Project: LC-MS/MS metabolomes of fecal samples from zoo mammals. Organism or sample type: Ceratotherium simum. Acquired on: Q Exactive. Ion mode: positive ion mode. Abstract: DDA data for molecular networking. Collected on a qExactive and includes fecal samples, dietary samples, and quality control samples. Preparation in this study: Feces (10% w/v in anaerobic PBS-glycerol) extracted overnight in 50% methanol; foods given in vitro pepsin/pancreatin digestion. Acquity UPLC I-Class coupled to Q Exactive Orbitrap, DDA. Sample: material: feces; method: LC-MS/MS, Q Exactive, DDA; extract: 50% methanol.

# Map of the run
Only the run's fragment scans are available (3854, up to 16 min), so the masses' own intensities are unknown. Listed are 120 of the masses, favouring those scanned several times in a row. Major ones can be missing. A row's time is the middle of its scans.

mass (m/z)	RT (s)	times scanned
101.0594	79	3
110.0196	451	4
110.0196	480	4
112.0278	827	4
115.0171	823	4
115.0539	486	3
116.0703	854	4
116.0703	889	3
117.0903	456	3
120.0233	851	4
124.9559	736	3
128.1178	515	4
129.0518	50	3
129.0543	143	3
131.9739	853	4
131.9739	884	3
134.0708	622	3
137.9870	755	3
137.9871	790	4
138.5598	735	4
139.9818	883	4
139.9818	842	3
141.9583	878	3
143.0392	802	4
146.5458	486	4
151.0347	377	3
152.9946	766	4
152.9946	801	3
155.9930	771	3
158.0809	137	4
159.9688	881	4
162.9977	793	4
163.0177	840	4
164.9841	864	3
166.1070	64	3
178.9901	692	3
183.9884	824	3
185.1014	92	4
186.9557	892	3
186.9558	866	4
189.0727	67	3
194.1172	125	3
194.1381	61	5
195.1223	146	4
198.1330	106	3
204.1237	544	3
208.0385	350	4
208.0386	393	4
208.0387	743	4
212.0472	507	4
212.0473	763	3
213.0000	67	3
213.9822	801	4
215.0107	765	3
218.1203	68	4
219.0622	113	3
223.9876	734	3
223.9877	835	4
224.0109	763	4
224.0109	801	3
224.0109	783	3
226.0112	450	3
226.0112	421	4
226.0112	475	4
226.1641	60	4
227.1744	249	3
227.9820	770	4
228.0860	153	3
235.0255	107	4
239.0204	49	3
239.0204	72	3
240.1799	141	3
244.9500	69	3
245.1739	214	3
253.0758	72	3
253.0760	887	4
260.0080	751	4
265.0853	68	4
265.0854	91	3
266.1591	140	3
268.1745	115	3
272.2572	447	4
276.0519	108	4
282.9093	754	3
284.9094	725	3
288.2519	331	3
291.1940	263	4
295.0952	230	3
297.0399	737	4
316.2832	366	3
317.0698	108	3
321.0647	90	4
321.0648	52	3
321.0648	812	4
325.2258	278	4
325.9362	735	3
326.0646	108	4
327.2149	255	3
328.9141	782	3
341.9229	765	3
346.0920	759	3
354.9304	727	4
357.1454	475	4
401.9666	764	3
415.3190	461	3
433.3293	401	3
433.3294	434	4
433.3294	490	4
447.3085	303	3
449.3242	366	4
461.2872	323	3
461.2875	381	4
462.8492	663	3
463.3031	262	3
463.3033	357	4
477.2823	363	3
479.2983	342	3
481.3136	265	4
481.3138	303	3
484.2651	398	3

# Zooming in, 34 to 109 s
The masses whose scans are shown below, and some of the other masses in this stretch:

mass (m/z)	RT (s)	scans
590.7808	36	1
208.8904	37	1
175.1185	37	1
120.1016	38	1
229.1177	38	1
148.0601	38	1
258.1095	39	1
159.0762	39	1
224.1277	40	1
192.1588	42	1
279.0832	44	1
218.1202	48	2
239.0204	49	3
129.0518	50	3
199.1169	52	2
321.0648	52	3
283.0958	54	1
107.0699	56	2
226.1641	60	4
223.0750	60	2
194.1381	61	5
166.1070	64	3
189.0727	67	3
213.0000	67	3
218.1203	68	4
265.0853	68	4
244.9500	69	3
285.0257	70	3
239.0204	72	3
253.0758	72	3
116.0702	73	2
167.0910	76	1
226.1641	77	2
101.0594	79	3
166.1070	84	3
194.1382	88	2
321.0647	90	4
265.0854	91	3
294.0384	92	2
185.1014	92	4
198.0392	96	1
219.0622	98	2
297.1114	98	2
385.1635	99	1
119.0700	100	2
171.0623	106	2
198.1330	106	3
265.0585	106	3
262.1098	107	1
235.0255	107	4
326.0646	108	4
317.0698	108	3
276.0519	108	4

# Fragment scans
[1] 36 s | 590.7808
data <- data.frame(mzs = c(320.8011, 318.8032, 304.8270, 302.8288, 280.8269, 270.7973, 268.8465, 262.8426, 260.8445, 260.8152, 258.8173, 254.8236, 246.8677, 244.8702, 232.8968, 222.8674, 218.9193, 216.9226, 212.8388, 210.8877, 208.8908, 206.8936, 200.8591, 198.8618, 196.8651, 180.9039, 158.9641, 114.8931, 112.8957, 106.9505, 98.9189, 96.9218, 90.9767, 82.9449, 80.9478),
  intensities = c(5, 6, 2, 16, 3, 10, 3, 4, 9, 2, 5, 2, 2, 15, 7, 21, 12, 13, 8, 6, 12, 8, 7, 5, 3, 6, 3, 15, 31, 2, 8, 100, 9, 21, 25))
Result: Reads as inorganic or metal-containing ion.

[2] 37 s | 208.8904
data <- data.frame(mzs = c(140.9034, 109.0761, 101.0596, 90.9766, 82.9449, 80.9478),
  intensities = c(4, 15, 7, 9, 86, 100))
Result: Reads as inorganic or metal-containing ion.

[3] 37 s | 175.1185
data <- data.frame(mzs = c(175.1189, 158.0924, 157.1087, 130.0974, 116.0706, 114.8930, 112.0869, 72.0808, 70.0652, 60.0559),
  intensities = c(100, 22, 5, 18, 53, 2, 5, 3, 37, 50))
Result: Putatively Arginine (C6H14N4O2, [M+H]+): N=C(N)NCCCC(N)C(=O)O. (Organic acids and derivatives > Carboxylic acids and derivatives).
Peak formulas, by exact mass:
70.0652 C4H8N+
72.0808 C4H10N+
112.0869 C5H10N3+ loss of CH5NO2
116.0706 C5H10NO2+ (piece *CCCC(N)C(=O)O)
130.0974 C5H12N3O+ loss of CH3NO
157.1087 C6H13N4O+ loss of H2O
158.0924 C6H12N3O2+ loss of NH3
175.1189 C6H15N4O2+ precursor

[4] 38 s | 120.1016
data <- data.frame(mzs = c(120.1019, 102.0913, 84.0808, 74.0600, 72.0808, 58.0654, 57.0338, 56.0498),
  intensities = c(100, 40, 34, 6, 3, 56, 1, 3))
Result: C5H14NO2+; most likely C5H13NO2 as [M+H]+. No structure assigned.
Structure candidates for C5H13NO2 [M+H]+, most likely first:
3-(ethylamino)propane-1,2-diol, CCNCC(O)CO, p=0.16
none of these, p=0.84
Peak formulas, by exact mass:
56.0498 C3H6N+
58.0654 C3H8N+ loss of C2H6O2
72.0808 C4H10N+ loss of CH4O2
74.0600 C3H8NO+ loss of C2H6O
84.0808 C5H10N+ loss of 2 H2O
102.0913 C5H12NO+ loss of H2O
120.1019 C5H14NO2+ precursor

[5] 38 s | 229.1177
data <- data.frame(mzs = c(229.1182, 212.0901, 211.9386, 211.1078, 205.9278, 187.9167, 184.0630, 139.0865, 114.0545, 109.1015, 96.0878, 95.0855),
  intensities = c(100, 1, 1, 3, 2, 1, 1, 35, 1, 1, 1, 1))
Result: Tentative composition C10H17N2O4+.
Structure candidates for C10H16N2O4 [M+H]+, most likely first:
CCc1ncc(C2OC(CO)C(O)C2O)[nH]1 (in silico), p=0.11
CCc1cnc(C2OC(CO)C(O)C2O)[nH]1 (in silico), p=0.04
CC1=CN(C2CC(O)C(CO)O2)C(=O)NC1, p=0.03
none of these, p=0.82
Peak formulas, by exact mass:
139.0865 C7H11N2O+ loss of C3H6O3
211.1078 C10H15N2O3+ loss of H2O
229.1182 C10H17N2O4+ precursor

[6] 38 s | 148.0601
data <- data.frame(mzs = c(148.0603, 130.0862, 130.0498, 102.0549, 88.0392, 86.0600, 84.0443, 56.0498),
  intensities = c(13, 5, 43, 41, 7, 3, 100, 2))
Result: [M+H]+ of glutamic acid (C5H9NO4); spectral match. NC(CCC(=O)O)C(=O)O. Compound class: Organic acids and derivatives / Carboxylic acids and derivatives.
Peak formulas, by exact mass:
56.0498 C3H6N+ loss of C2H4O4
84.0443 C4H6NO+ loss of CH2O2 + H2O
102.0549 C4H8NO2+ loss of CH2O2
130.0498 C5H8NO3+ loss of H2O
148.0603 C5H10NO4+ precursor

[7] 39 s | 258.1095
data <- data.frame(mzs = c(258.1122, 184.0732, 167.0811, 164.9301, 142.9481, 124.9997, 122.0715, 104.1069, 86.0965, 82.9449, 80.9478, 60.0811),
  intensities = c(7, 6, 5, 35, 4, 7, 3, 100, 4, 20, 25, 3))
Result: Ion formula C8H21NO6P+; adduct and structure open. Class: Glycerophospholipids.
Peak formulas, by exact mass:
86.0965 C5H12N+
104.1069 C5H14NO+
124.9997 C2H6O4P+
184.0732 C5H15NO4P+ loss of C3H6O2
258.1122 C8H21NO6P+ precursor

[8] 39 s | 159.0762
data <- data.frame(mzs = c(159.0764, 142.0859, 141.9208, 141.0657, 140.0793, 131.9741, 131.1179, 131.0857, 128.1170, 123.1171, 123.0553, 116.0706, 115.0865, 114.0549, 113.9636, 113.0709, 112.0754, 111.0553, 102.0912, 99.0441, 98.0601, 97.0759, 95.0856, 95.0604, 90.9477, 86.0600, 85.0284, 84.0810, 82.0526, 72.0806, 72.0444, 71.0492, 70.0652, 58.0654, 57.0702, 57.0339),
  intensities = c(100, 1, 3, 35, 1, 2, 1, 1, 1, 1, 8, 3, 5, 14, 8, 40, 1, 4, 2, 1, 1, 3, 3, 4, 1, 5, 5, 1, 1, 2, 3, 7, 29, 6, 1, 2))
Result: C6H11N2O3+; most likely C6H10N2O3 as [M+H]+. No structure assigned.
Peak formulas, by exact mass:
57.0339 C3H5O+
58.0654 C3H8N+
70.0652 C4H8N+ loss of C2H3NO3
71.0492 C4H7O+ loss of C2H4N2O2
72.0444 C3H6NO+ loss of C3H5NO2
72.0806 C4H10N+ loss of C2HNO3
85.0284 C4H5O2+ loss of C2H6N2O
86.0600 C4H8NO+ loss of C2H3NO2
95.0604 C5H7N2+ loss of CH2O2 + H2O
97.0759 C5H9N2+ loss of CH2O3
111.0553 C5H7N2O+ loss of CH4O2
113.0709 C5H9N2O+ loss of CH2O2
114.0549 C5H8NO2+ loss of CH3NO
115.0865 C5H11N2O+ loss of CO2
116.0706 C5H10NO2+ loss of HNCO
123.0553 C6H7N2O+ loss of 2 H2O
141.0657 C6H9N2O2+ loss of H2O
159.0764 C6H11N2O3+ precursor

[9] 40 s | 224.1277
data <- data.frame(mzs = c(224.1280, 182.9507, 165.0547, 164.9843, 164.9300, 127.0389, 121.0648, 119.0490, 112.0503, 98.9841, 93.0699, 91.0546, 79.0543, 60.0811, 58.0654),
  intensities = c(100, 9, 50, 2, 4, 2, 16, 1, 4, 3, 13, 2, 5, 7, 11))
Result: Ion formula C12H18NO3+; adduct and structure open.
Peak formulas, by exact mass:
58.0654 C3H8N+
60.0811 C3H10N+
79.0543 C6H7+
93.0699 C7H9+
121.0648 C8H9O+
127.0389 C6H7O3+ loss of C6H11N
165.0547 C9H9O3+ loss of C3H9N
224.1280 C12H18NO3+ precursor

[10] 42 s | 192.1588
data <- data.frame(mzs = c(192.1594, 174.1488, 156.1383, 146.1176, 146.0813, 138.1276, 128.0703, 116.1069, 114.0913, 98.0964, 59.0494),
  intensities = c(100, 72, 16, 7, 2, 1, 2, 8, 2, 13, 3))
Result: Level 2: Triisopropanolamine | C9H21NO3 | [M+H]+ | CC(O)CN(CC(C)O)CC(C)O Stereochemistry is not determined.
Peak formulas, by exact mass:
59.0494 C3H7O+
98.0964 C6H12N+
114.0913 C6H12NO+
116.1069 C6H14NO+ loss of C3H8O2
138.1276 C9H16N+ loss of 3 H2O
156.1383 C9H18NO+ loss of 2 H2O
174.1488 C9H20NO2+ loss of H2O
192.1594 C9H22NO3+ precursor

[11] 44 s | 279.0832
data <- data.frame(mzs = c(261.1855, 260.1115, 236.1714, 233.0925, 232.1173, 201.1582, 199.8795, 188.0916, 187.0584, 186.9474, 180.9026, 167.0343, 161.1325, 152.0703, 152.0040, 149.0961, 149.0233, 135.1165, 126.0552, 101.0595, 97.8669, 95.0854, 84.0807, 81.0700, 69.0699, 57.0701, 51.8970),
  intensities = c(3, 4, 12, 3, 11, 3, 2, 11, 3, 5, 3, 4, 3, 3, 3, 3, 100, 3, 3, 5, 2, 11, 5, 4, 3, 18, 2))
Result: Tentative composition C12H16NaO6+.
Peak formulas, by exact mass:
57.0701 C4H9+
81.0700 C6H9+
95.0854 C7H11+
101.0595 C5H9O2+
149.0233 C8H5O3+

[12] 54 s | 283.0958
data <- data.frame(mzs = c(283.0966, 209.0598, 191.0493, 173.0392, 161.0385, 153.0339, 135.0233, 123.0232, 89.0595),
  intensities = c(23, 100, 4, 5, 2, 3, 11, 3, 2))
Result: Formula only (level 4): ion C17H15O4+; adduct uncertain.
Peak formulas, by exact mass:
209.0598 C14H9O2+ loss of C3H6O2
283.0966 C17H15O4+ precursor

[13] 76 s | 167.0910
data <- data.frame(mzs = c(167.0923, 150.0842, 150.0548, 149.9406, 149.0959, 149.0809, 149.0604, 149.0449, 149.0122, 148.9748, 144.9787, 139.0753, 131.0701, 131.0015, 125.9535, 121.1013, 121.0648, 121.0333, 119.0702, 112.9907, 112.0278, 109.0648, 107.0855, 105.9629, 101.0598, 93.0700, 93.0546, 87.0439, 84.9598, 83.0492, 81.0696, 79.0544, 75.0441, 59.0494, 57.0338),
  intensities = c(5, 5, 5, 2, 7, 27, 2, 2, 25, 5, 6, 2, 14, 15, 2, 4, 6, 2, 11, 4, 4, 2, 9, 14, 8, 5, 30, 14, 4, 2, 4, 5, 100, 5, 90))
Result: C6H15O5+; most likely C6H14O5 as [M+H]+. No structure assigned.
Structure candidates for C6H14O5 [M+H]+, most likely first:
Diglycerol, OCC(O)COCC(O)CO, p=0.48
none of these, p=0.52
Peak formulas, by exact mass:
57.0338 C3H5O+
59.0494 C3H7O+
75.0441 C3H7O2+ loss of C3H8O3
87.0439 C4H7O2+
93.0546 C3H9O3+ loss of C3H6O2
101.0598 C5H9O2+
119.0702 C5H11O3+ loss of CH4O2
131.0701 C6H11O3+ loss of 2 H2O
149.0809 C6H13O4+ loss of H2O
167.0923 C6H15O5+ precursor

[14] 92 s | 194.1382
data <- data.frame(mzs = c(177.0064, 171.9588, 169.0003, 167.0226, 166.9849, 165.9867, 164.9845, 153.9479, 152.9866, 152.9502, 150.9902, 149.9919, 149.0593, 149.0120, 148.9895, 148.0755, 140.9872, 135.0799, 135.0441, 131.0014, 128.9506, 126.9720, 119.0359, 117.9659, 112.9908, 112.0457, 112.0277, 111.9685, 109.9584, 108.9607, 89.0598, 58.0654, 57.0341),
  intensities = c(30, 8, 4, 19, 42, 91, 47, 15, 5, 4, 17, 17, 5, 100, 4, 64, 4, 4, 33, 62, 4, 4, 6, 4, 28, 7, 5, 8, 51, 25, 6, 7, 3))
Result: Tentative composition C8H20NO4+. Another ion of the same compound would help confirm this. Some main peaks are unassigned, so the spectrum may be mixed.

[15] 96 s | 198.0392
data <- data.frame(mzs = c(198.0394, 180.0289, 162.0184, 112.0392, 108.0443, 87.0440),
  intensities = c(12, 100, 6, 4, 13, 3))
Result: C8H8NO5+; most likely C8H7NO5 as [M+H]+. No structure assigned.
Structure candidates for C8H7NO5 [M+H]+, most likely first:
2-amino-5-hydroxybenzene-1,3-dicarboxylic acid, Nc1c(C(=O)O)cc(O)cc1C(=O)O, p=0.16
Ichiba acid, Cc1ncc(C(=O)O)c(C(=O)O)c1O, p=0.05
none of these, p=0.79
Peak formulas, by exact mass:
108.0443 C6H6NO+ loss of C2H2O4
180.0289 C8H6NO4+ loss of H2O
198.0394 C8H8NO5+ precursor

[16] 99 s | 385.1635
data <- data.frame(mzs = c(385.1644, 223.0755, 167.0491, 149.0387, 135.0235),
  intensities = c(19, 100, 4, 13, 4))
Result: Formula only (level 4): ion C22H25O6+; adduct uncertain.
Peak formulas, by exact mass:
167.0491 C12H7O+
223.0755 C15H11O2+
385.1644 C22H25O6+ precursor

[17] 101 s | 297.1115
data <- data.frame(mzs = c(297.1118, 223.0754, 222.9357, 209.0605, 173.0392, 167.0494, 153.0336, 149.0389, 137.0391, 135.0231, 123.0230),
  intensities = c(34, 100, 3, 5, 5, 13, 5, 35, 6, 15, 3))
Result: Formula only (level 4): ion C18H17O4+; adduct uncertain.
Peak formulas, by exact mass:
167.0494 C12H7O+
209.0605 C14H9O2+ loss of C4H8O2
223.0754 C15H11O2+ loss of C3H6O2
297.1118 C18H17O4+ precursor

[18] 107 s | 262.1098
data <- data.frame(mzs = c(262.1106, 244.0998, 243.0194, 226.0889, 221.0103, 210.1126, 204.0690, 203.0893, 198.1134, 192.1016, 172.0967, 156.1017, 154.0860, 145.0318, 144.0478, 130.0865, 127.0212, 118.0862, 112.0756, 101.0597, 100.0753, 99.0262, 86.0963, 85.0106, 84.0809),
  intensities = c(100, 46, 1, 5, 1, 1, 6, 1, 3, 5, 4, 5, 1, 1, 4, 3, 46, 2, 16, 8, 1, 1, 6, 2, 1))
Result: Ion formula C11H20NO4S+; adduct and structure open.
Peak formulas, by exact mass:
85.0106 C4H5S+
86.0963 C5H12N+
101.0597 C5H9O2+
112.0756 C6H10NO+
127.0212 C6H7OS+
130.0865 C6H12NO2+
144.0478 C6H10NOS+
156.1017 C8H14NO2+
172.0967 C8H14NO3+ loss of C3H6OS
192.1016 C11H14NO2+
204.0690 C8H14NO3S+ loss of C3H6O
226.0889 C11H16NO2S+ loss of 2 H2O
244.0998 C11H18NO3S+ loss of H2O
262.1106 C11H20NO4S+ precursor

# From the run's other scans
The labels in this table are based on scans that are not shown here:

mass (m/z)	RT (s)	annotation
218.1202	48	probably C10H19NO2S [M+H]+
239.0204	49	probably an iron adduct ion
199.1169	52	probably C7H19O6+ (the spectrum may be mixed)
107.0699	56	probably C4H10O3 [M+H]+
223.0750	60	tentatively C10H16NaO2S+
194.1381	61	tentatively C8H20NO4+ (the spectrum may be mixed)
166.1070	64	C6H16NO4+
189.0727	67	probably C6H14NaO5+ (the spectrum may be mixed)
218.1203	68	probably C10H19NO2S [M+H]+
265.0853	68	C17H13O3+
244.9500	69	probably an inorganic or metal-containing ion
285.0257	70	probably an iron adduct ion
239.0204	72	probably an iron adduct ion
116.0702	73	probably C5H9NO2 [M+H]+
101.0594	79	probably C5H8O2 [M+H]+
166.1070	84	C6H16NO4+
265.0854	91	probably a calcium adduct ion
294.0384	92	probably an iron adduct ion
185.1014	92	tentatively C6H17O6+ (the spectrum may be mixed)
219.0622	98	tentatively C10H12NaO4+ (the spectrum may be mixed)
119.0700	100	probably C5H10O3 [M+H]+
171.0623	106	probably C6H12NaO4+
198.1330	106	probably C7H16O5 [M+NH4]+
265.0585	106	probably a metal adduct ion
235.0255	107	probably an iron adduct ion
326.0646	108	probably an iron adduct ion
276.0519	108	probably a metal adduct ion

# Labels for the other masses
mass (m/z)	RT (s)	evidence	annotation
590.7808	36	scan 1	probably an inorganic or metal-containing ion
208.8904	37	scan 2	probably an inorganic or metal-containing ion
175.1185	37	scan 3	putatively Arginine, C6H14N4O2 [M+H]+
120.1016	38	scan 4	probably C5H13NO2 [M+H]+
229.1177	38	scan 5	tentatively C10H17N2O4+
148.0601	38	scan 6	putatively glutamic acid, C5H9NO4 [M+H]+
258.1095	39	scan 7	C8H21NO6P+
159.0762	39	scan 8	probably C6H10N2O3 [M+H]+
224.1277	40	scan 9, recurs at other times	C12H18NO3+ (perhaps background, or a peak's tail)
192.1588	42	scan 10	putatively Triisopropanolamine, C9H21NO3 [M+H]+, usually a lab contaminant
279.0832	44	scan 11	tentatively C12H16NaO6+
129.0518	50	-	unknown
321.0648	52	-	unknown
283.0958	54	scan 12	C17H15O4+
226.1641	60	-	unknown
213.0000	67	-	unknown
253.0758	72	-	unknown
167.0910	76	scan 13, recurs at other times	probably C6H14O5 [M+H]+ (perhaps background, or a peak's tail)
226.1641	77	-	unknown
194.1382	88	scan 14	tentatively C8H20NO4+ (the spectrum may be mixed)
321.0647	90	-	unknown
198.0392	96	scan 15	probably C8H7NO5 [M+H]+
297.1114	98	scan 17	C18H17O4+
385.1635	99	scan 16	C22H25O6+
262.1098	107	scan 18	C11H20NO4S+
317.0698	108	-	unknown